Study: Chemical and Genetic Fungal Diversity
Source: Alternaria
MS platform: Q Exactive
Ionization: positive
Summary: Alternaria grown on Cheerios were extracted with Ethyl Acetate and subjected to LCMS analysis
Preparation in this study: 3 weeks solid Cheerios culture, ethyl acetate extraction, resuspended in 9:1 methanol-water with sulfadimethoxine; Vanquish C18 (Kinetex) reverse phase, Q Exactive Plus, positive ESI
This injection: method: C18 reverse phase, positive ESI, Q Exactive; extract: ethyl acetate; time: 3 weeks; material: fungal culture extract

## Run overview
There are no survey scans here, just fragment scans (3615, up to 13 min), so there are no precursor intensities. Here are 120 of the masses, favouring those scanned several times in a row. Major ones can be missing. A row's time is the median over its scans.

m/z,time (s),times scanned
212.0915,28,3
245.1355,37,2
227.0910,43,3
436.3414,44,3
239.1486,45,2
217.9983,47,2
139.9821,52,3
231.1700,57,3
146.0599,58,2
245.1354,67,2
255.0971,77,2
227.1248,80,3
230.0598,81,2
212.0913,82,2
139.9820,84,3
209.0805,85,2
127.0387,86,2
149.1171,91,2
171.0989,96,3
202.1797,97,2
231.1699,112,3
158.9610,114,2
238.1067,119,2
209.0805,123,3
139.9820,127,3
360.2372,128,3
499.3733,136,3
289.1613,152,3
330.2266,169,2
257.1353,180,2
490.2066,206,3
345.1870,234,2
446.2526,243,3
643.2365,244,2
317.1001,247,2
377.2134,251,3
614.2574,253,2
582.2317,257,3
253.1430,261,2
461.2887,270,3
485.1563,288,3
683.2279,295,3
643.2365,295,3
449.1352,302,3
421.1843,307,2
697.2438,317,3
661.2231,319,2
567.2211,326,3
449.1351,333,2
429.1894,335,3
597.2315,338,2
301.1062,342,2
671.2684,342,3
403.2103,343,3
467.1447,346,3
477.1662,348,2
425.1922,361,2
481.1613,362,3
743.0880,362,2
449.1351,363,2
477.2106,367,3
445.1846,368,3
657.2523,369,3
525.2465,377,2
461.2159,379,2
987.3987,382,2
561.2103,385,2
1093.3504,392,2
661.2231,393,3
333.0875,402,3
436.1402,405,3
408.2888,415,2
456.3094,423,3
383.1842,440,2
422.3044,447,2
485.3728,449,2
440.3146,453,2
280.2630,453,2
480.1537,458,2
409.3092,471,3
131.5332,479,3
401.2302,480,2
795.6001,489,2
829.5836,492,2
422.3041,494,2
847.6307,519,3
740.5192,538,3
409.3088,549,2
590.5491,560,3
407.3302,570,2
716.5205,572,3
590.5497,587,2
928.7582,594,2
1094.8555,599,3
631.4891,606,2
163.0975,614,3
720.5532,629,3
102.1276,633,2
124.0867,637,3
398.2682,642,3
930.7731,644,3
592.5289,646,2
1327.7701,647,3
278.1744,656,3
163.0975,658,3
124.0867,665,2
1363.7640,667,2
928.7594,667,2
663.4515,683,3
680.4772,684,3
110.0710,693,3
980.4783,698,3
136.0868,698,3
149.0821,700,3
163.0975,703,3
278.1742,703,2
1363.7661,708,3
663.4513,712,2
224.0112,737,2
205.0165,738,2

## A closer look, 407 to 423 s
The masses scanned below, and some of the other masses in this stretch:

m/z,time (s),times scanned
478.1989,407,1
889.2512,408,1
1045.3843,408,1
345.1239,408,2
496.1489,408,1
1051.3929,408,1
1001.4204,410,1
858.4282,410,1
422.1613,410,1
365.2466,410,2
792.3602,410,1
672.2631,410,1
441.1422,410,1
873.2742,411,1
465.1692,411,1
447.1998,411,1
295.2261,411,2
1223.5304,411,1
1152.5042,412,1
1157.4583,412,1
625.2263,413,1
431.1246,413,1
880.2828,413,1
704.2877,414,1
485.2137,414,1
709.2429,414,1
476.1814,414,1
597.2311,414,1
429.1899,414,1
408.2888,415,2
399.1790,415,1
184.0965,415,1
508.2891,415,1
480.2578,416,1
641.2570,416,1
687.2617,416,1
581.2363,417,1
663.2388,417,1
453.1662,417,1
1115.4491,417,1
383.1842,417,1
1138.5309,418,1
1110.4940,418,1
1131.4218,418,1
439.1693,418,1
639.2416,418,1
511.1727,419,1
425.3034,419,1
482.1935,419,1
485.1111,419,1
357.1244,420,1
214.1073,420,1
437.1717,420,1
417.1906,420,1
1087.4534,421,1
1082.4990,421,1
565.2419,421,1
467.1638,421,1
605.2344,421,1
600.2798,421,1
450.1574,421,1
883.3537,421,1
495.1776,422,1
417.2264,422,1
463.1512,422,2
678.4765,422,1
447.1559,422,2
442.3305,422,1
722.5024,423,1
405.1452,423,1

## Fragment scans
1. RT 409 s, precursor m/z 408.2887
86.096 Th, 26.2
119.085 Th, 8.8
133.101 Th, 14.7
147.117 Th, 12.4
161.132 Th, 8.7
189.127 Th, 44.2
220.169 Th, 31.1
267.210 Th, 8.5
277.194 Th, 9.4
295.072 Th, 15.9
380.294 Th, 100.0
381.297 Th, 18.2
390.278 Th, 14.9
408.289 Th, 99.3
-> Composition C27H38NO2+; not identified further. Estimated probability 0.91.
Fragment ions:
- 86.096: C5H12N+
- 119.085: C9H11+
- 133.101: C10H13+
- 147.117: C11H15+
- 161.132: C12H17+
- 189.127: C13H17O+
- 220.169: C14H22NO+
- 267.210: C20H27+
- 277.194: C21H25+
- 380.294: C26H38NO+ loss of CO
- 390.278: C27H36NO+ loss of H2O
- 408.289: C27H38NO2+ (precursor)

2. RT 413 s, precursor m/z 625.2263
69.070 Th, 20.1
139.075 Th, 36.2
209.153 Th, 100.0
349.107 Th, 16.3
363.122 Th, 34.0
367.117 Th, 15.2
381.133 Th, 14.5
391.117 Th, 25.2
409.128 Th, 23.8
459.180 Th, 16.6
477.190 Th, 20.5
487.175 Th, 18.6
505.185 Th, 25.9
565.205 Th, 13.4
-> Ion C33H37O12+, likely [M+H]+ of C33H36O12; structure open. Estimated probability 0.74.
Fragment ions:
- 69.070: C5H9+
- 139.075: C8H11O2+
- 209.153: C13H21O2+
- 349.107: C21H17O5+
- 363.122: C22H19O5+
- 367.117: C21H19O6+
- 381.133: C22H21O6+
- 391.117: C23H19O6+
- 409.128: C23H21O7+
- 459.180: C28H27O6+
- 477.190: C28H29O7+
- 487.175: C29H27O7+
- 505.185: C29H29O8+
- 565.205: C31H33O10+ loss of C2H4O2

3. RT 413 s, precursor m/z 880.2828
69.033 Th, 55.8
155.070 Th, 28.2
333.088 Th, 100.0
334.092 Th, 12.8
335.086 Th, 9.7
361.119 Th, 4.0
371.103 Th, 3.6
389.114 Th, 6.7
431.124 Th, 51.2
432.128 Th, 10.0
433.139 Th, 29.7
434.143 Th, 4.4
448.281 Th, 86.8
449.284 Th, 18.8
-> By mass alone: 155.070 C8H11O3+, 69.033 C4H5O+. No confident formula. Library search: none.

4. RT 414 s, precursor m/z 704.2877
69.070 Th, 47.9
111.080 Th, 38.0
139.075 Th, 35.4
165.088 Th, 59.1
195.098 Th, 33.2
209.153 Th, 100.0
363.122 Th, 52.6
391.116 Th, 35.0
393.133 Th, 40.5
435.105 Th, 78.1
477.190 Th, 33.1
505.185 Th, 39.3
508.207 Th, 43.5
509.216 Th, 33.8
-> By mass alone: 111.080 C7H11O+, 69.070 C5H9+. No confident formula. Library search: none.

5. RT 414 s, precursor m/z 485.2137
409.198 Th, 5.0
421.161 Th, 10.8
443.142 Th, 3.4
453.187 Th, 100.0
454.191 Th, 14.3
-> Tentative composition C25H34NaO8+. Estimated probability 0.86.
Fragment ions:
- 453.187: C24H30NaO7+ loss of CH4O

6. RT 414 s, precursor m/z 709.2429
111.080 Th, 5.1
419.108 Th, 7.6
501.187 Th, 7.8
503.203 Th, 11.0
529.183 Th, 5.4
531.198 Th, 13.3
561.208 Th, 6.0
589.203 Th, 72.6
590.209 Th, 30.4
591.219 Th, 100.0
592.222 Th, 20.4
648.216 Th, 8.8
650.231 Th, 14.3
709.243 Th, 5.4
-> By mass alone: 111.080 C7H11O+. Ranked ion formulas (unconfirmed): C32H41N2O16+, score 0.09. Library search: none.

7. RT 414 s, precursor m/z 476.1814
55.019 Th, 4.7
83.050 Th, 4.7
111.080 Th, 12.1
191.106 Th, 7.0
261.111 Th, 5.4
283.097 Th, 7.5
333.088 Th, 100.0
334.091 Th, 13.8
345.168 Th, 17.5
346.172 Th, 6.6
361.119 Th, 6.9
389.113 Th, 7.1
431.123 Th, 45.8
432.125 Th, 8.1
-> Losses from the precursor: C2H7N to 431.123. By mass alone: 111.080 C7H11O+. Ranked ion formulas (unconfirmed): C24H31NO7P+, score 0.10. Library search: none.

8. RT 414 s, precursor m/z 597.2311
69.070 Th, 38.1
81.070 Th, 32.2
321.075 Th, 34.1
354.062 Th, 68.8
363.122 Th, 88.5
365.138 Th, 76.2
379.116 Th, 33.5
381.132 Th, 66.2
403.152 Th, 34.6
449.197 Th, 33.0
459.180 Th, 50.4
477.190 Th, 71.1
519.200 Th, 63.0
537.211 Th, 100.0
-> Ion C32H37O11+, likely [M+H]+ of C32H36O11; structure open. Estimated probability 0.85.
Fragment ions:
- 69.070: C5H9+
- 81.070: C6H9+
- 321.075: C19H13O5+
- 363.122: C22H19O5+
- 365.138: C22H21O5+
- 379.116: C22H19O6+
- 381.132: C22H21O6+
- 403.152: C25H23O5+
- 449.197: C27H29O6+
- 459.180: C28H27O6+
- 477.190: C28H29O7+
- 519.200: C30H31O8+ loss of C2H6O3
- 537.211: C30H33O9+ loss of C2H4O2

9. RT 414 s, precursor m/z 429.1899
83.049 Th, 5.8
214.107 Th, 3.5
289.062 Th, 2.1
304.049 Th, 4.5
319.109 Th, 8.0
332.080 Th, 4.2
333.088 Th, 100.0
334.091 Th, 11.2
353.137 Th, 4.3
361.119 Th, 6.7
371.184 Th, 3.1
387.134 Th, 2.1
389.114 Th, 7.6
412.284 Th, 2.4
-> Composition C24H29O7+; not identified further. This ion alone may not settle the call. Some main peaks are unassigned, so the spectrum may be mixed.

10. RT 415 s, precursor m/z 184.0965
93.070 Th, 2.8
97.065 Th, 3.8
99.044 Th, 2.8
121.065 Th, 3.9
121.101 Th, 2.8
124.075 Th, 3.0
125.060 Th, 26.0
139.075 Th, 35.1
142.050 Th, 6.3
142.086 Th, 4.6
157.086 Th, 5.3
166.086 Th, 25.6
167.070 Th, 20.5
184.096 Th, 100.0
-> Composition C9H14NO3+; not identified further. Estimated probability 1.00.
Fragment ions:
- 93.070: C7H9+ loss of C2H5NO3
- 97.065: C6H9O+ loss of C3H5NO2
- 99.044: C5H7O2+ loss of C4H7NO
- 121.065: C8H9O+ loss of CH5NO2
- 124.075: C7H10NO+ loss of C2H4O2
- 125.060: C7H9O2+ loss of C2H5NO
- 139.075: C8H11O2+ loss of CH3NO
- 142.050: C6H8NO3+ loss of C3H6
- 142.086: C7H12NO2+ loss of C2H2O
- 157.086: C8H13O3+ loss of HCN
- 166.086: C9H12NO2+ loss of H2O
- 167.070: C9H11O3+ loss of NH3
- 184.096: C9H14NO3+ (precursor)

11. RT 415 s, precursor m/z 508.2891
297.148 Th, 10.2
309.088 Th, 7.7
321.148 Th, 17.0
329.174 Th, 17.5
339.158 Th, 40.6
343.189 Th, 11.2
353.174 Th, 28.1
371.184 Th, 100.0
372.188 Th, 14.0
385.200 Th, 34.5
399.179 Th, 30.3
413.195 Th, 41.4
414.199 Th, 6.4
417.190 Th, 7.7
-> No confident formula. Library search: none.

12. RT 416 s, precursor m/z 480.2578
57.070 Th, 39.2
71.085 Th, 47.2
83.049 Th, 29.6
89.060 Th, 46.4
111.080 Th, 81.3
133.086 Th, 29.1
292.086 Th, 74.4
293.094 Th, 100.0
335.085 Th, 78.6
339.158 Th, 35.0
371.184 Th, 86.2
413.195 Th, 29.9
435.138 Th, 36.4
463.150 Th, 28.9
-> Tentative composition C25H38NO8+. This ion alone may not settle the call. Estimated probability 0.84.
Fragment ions:
- 57.070: C4H9+
- 71.085: C5H11+
- 83.049: C5H7O+
- 89.060: C4H9O2+
- 111.080: C7H11O+
- 133.086: C6H13O3+
- 371.184: C22H27O5+
- 413.195: C24H29O6+

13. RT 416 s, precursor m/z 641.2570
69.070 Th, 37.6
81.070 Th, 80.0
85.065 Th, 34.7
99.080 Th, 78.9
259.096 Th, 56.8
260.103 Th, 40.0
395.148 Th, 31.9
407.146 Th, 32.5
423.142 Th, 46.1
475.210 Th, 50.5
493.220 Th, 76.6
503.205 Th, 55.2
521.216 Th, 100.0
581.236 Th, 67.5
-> Ion C34H41O12+, likely [M+H]+ of C34H40O12; structure open. Estimated probability 0.94.
Fragment ions:
- 69.070: C5H9+
- 81.070: C6H9+
- 85.065: C5H9O+
- 99.080: C6H11O+
- 259.096: C15H15O4+
- 260.103: C15H16O4+•
- 395.148: C23H23O6+
- 407.146: C24H23O6+
- 423.142: C24H23O7+
- 475.210: C29H31O6+
- 493.220: C29H33O7+
- 503.205: C30H31O7+
- 521.216: C30H33O8+
- 581.236: C32H37O10+ loss of C2H4O2
Structure candidates for C34H40O12 [M+H]+, most likely first:
- Cochliodone J, CC(=O)OC1(C)C(=O)C2=C(CC3(CCCC(C)O3)OC2)C(=C2C(=O)C(C)(OC(C)=O)C(=O)C3=C2CC2(CCCC(C)O2)OC3)C1=O (16%)
- none of these (84%)

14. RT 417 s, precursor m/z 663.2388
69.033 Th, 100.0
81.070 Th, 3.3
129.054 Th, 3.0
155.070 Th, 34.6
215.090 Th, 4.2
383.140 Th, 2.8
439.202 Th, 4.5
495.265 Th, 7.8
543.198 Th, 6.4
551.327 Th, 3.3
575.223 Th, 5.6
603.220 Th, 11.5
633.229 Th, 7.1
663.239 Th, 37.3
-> Elutes with scan 13, and together they fit one molecule, C34H40O12, as [M+H]+ there and [M+Na]+ here. That would make the ion C34H40NaO12+.
Fragment ions:
- 69.033: C4H5O+
- 155.070: C8H11O3+
- 215.090: C10H15O5+
- 575.223: C31H36NaO9+ loss of C3H4O3
- 603.220: C32H36NaO10+ loss of C2H4O2
- 633.229: C33H38NaO11+ loss of CH2O
- 663.239: C34H40NaO12+ (precursor)
Structure candidates for C34H40O12 [M+Na]+, most likely first:
- Cochliodone J, CC(=O)OC1(C)C(=O)C2=C(CC3(CCCC(C)O3)OC2)C(=C2C(=O)C(C)(OC(C)=O)C(=O)C3=C2CC2(CCCC(C)O2)OC3)C1=O (31%)
- none of these (69%)

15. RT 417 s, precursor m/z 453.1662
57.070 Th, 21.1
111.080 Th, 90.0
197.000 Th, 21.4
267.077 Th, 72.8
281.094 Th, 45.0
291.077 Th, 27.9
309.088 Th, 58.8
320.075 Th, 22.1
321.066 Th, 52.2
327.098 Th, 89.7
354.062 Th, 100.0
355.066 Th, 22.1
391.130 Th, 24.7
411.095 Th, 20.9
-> By mass alone: 111.080 C7H11O+, 57.070 C4H9+. No confident formula. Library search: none.

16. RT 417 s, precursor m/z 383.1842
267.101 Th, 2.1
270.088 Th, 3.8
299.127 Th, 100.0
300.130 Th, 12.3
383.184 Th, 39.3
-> Ion C23H27O5+, likely [M+H]+ of C23H26O5; structure open. Estimated probability 0.85.
Fragment ions:
- 299.127: C18H19O4+ loss of C5H8O
- 383.184: C23H27O5+ (precursor)

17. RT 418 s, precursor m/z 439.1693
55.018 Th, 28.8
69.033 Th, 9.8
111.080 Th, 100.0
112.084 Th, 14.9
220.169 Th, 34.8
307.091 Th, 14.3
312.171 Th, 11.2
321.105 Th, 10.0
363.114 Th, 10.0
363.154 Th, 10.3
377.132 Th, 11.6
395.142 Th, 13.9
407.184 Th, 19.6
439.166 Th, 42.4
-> By mass alone: 111.080 C7H11O+, 69.033 C4H5O+, 55.018 C3H3O+. No confident formula. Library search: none.

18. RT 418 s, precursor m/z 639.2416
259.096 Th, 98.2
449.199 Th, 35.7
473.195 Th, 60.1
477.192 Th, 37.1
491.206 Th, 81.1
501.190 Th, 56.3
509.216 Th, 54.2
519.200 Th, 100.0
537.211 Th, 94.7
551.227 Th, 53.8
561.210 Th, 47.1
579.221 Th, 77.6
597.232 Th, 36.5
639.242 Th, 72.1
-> C34H38O12, [M+H]+, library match (level 2). SMILES CC(=O)OC1(C)C(=O)C2=COC3(C=C2C(=C2C(=O)C(C)(OC(C)=O)C(=O)C4=COC5(CCCC(C)O5)CC42)C1=O)CCCC(C)O3.
Fragment ions:
- 259.096: C15H15O4+
- 473.195: C29H29O6+
- 477.192: C28H29O7+
- 491.206: C29H31O7+
- 501.190: C30H29O7+
- 509.216: C29H33O8+
- 519.200: C30H31O8+
- 537.211: C30H33O9+
- 551.227: C31H35O9+ loss of C3H4O3
- 561.210: C32H33O9+ loss of C2H6O3
- 579.221: C32H35O10+ loss of C2H4O2
- 597.232: C32H37O11+ loss of C2H2O
- 639.242: C34H39O12+ (precursor)

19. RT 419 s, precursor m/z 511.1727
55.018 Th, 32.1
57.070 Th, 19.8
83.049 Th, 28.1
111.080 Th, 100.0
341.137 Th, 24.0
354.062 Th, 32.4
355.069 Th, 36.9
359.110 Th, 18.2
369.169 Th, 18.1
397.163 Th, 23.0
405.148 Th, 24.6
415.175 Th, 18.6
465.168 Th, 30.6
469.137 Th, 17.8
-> Tentative composition C26H28ClN4O5+. Estimated probability 0.59.
Fragment ions:
- 55.018: C3H3O+
- 57.070: C4H9+
- 83.049: C5H7O+
- 111.080: C7H11O+
- 354.062: C18H13ClN3O3+
- 359.110: C14H20ClN4O5+
- 415.175: C24H23N4O3+ loss of C2H5ClO2
- 465.168: C25H26ClN4O3+ loss of CH2O2

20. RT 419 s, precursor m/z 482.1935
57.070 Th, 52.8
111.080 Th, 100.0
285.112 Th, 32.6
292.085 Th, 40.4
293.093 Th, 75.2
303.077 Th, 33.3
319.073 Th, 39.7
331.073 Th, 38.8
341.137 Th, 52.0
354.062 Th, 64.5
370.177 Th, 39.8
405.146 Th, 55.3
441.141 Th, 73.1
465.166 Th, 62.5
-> Losses from the precursor: NH3 to 465.166. By mass alone: 111.080 C7H11O+, 57.070 C4H9+. No confident formula. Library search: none.

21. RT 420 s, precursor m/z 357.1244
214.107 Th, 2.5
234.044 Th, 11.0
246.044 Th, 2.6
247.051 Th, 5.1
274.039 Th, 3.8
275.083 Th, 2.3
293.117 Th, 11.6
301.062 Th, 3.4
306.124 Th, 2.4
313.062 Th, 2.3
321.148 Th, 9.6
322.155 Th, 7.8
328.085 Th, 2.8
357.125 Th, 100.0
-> Tentative composition C21H22ClO3+. Estimated probability 0.63.
Fragment ions:
- 234.044: C13H11ClO2+•
- 246.044: C14H11ClO2+•
- 247.051: C14H12ClO2+
- 274.039: C15H11ClO3+•
- 275.083: C16H16ClO2+ loss of C5H6O
- 293.117: C19H17O3+ loss of C2H5Cl
- 301.062: C17H14ClO3+ loss of C4H8
- 313.062: C18H14ClO3+ loss of C3H8
- 321.148: C21H21O3+ loss of HCl
- 322.155: C21H22O3+•
- 328.085: C19H17ClO3+•
- 357.125: C21H22ClO3+ (precursor)

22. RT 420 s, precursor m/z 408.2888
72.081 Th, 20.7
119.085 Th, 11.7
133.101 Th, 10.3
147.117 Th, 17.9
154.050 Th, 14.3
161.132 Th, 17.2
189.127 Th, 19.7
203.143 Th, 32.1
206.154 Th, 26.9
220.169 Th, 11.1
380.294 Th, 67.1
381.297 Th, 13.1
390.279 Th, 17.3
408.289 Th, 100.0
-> Tentative composition C27H38NO2+. Estimated probability 0.77.
Fragment ions:
- 72.081: C4H10N+
- 119.085: C9H11+
- 133.101: C10H13+
- 147.117: C11H15+
- 161.132: C12H17+
- 189.127: C13H17O+
- 203.143: C14H19O+
- 206.154: C13H20NO+
- 220.169: C14H22NO+
- 380.294: C26H38NO+ loss of CO
- 390.279: C27H36NO+ loss of H2O
- 408.289: C27H38NO2+ (precursor)

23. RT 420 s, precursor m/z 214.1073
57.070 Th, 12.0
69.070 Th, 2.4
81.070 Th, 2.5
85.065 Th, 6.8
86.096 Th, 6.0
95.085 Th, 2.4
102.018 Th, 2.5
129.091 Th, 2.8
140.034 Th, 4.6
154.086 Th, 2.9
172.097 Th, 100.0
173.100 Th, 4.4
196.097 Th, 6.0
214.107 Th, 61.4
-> Composition C10H16NO4+; not identified further. Estimated probability 1.00.
Fragment ions:
- 57.070: C4H9+
- 85.065: C5H9O+
- 86.096: C5H12N+
- 140.034: C6H6NO3+ loss of C4H10O
- 172.097: C8H14NO3+ loss of C2H2O
- 196.097: C10H14NO3+ loss of H2O
- 214.107: C10H16NO4+ (precursor)

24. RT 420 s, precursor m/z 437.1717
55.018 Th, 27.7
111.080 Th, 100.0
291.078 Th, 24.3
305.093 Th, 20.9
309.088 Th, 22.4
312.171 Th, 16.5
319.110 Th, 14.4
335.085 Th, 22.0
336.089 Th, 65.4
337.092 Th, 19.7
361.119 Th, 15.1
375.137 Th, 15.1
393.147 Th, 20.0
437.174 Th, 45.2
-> By mass alone: 111.080 C7H11O+, 55.018 C3H3O+. No confident formula. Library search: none.

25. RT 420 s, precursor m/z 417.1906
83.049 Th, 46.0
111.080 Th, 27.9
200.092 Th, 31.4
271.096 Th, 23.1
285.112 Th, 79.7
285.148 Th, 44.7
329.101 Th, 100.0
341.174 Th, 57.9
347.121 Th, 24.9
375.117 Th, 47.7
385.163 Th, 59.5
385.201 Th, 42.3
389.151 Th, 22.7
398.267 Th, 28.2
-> Tentative composition C23H29O7+. Estimated probability 0.87.
Fragment ions:
- 83.049: C5H7O+
- 111.080: C7H11O+
- 271.096: C16H15O4+
- 285.112: C17H17O4+
- 285.148: C18H21O3+
- 329.101: C18H17O6+ loss of C5H12O
- 341.174: C21H25O4+ loss of C2H4O3
- 385.163: C22H25O6+ loss of CH4O

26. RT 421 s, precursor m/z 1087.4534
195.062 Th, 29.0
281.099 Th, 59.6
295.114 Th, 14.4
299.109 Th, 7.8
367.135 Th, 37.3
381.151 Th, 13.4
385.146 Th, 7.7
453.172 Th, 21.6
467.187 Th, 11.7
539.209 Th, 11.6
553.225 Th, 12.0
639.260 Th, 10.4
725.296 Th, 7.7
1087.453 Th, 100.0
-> Tentative composition C49H76NaO25+. Estimated probability 0.51.
Fragment ions:
- 195.062: C8H12NaO4+
- 281.099: C12H18NaO6+
- 295.114: C13H20NaO6+
- 299.109: C12H20NaO7+
- 367.135: C16H24NaO8+
- 381.151: C17H26NaO8+
- 385.146: C16H26NaO9+
- 453.172: C20H30NaO10+
- 467.187: C21H32NaO10+
- 639.260: C29H44NaO14+
- 725.296: C33H50NaO16+
- 1087.453: C49H76NaO25+ (precursor)

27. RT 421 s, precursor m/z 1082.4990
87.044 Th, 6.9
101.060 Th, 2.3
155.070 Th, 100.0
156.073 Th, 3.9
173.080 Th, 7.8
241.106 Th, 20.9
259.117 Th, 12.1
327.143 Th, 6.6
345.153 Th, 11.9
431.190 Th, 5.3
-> Tentative composition C49H80NO25+. Estimated probability 0.53.
Fragment ions:
- 87.044: C4H7O2+
- 155.070: C8H11O3+
- 173.080: C8H13O4+
- 241.106: C12H17O5+
- 259.117: C12H19O6+
- 327.143: C16H23O7+
- 345.153: C16H25O8+
- 431.190: C20H31O10+

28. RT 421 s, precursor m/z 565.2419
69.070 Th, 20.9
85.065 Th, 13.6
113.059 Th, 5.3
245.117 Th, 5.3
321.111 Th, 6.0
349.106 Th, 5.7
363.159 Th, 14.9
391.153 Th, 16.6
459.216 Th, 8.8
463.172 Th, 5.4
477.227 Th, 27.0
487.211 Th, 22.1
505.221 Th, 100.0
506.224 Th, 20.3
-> Tentative composition C32H37O9+. Estimated probability 0.86.
Fragment ions:
- 69.070: C5H9+
- 85.065: C5H9O+
- 113.059: C6H9O2+
- 245.117: C15H17O3+
- 321.111: C20H17O4+
- 349.106: C21H17O5+
- 363.159: C23H23O4+
- 391.153: C24H23O5+
- 459.216: C29H31O5+
- 463.172: C27H27O7+
- 477.227: C29H33O6+ loss of C3H4O3
- 487.211: C30H31O6+ loss of C2H6O3
- 505.221: C30H33O7+ loss of C2H4O2

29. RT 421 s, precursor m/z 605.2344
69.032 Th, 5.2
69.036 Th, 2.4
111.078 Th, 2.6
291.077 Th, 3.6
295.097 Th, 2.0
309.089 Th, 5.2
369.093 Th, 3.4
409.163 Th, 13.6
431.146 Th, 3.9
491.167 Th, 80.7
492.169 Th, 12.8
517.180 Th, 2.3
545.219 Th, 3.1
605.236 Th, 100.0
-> Ion C32H38NaO10+, likely [M+Na]+ of C32H38O10; structure open. Estimated probability 0.97.
Fragment ions:
- 69.032: C2H6NaO+
- 291.077: C20H12NaO+
- 309.089: C20H14NaO2+
- 369.093: C18H18NaO7+
- 409.163: C24H25O6+
- 491.167: C26H28NaO8+
- 605.236: C32H38NaO10+ (precursor)

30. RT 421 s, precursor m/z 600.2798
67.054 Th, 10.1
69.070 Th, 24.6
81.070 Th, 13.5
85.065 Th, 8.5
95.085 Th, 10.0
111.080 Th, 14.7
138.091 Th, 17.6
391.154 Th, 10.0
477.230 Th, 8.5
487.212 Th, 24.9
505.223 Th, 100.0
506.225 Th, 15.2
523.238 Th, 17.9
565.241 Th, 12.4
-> Comes out with scan 29, and the two masses fit one molecule, C32H38O10, as [M+Na]+ there and [M+NH4]+ here. So this ion is probably C32H42NO10+.
Fragment ions:
- 67.054: C5H7+
- 69.070: C5H9+
- 81.070: C6H9+
- 85.065: C5H9O+
- 95.085: C7H11+
- 111.080: C7H11O+
- 391.154: C24H23O5+
- 487.212: C30H31O6+
- 505.223: C30H33O7+
- 523.238: C26H37NO10+•
- 565.241: C32H37O9+ loss of H2O + NH3

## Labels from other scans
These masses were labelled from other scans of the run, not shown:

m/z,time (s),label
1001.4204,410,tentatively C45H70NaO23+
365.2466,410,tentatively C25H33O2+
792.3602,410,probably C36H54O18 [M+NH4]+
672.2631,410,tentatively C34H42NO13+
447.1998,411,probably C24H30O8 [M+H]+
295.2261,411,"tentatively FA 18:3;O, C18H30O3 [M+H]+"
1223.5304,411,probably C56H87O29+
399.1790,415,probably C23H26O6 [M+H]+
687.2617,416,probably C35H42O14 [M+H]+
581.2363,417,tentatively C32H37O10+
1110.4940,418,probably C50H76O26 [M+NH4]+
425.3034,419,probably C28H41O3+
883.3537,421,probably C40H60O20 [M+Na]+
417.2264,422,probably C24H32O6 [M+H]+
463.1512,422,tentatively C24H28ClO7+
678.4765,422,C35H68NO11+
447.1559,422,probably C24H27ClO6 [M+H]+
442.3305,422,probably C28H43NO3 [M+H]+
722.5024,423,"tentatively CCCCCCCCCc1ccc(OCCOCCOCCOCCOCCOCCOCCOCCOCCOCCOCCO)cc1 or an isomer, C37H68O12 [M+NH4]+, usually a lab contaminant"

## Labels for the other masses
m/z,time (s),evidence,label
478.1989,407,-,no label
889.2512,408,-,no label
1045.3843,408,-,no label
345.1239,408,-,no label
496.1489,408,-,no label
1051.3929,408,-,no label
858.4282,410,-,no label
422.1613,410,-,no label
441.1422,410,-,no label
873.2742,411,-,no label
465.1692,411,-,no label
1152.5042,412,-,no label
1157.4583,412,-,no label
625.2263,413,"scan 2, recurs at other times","probably C33H36O12 [M+H]+ (perhaps background, or a peak's tail)"
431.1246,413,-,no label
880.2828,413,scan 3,no label
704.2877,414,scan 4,no label
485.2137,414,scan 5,tentatively C25H34NaO8+
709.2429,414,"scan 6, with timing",probably [M+Na]+ of the molecule that gives 687.2617 (C35H42O14)
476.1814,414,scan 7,no label
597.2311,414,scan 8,probably C32H36O11 [M+H]+
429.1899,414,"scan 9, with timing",probably [M+H-H2O]+ of the molecule that gives 447.1998 (C24H30O8)
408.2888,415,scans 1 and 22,C27H38NO2+
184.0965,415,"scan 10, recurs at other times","C9H14NO3+ (perhaps background, or a peak's tail)"
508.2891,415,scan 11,no label
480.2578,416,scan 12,tentatively C25H38NO8+
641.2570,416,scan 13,probably C34H40O12 [M+H]+
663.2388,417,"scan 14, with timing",probably [M+Na]+ of the molecule that gives 641.2570 (C34H40O12)
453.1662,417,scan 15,no label
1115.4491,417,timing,probably [M+Na]+ of the molecule that gives 1110.4940 (C50H76O26)
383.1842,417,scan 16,probably C23H26O5 [M+H]+
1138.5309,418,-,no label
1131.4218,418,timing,probably [M+K]+ of the molecule that gives 1110.4940 (C50H76O26)
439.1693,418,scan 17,no label
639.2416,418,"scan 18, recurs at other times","putatively CC(=O)OC1(C)C(=O)C2=COC3(C=C2C(=C2C(=O)C(C)(OC(C)=O)C(=O)C4=COC5(CCCC(C)O5)CC42)C1=O)CCCC(C)O3, C34H38O12 [M+H]+ (perhaps background, or a peak's tail)"
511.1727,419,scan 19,tentatively C26H28ClN4O5+
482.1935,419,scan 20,no label
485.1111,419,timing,probably [M+K]+ of the molecule that gives 447.1559 (C24H27ClO6)
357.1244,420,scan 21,tentatively C21H22ClO3+
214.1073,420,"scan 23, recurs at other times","C10H16NO4+ (perhaps background, or a peak's tail)"
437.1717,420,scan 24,no label
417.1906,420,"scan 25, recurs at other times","tentatively C23H29O7+ (perhaps background, or a peak's tail)"
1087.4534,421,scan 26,tentatively C49H76NaO25+
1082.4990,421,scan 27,tentatively C49H80NO25+
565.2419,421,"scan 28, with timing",probably [M+H-H2O]+ of the molecule that gives 600.2798 (C32H38O10)
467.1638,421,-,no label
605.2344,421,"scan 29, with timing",probably [M+Na]+ of the molecule that gives 600.2798 (C32H38O10)
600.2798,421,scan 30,probably C32H38O10 [M+NH4]+
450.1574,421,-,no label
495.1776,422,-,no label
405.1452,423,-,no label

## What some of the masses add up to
- At 411 s, 2 masses probably come from one molecule, C24H30O8: 447.1998 [M+H]+ and 429.1899 [M+H-H2O]+.
- At 416 s, 2 masses probably come from one molecule, C34H40O12: 641.2570 [M+H]+ and 663.2388 [M+Na]+.
- At 416 s, 2 masses probably come from one molecule, C35H42O14: 687.2617 [M+H]+ and 709.2429 [M+Na]+.
- At 418 s, 3 masses probably come from one molecule, C50H76O26: 1110.4940 [M+NH4]+, 1115.4491 [M+Na]+ and 1131.4218 [M+K]+.
- At 421 s, 3 masses probably come from one molecule, C32H38O10: 600.2798 [M+NH4]+, 605.2344 [M+Na]+ and 565.2419 [M+H-H2O]+.
- At 422 s, 2 masses probably come from one molecule, C24H27ClO6: 447.1559 [M+H]+ and 485.1111 [M+K]+.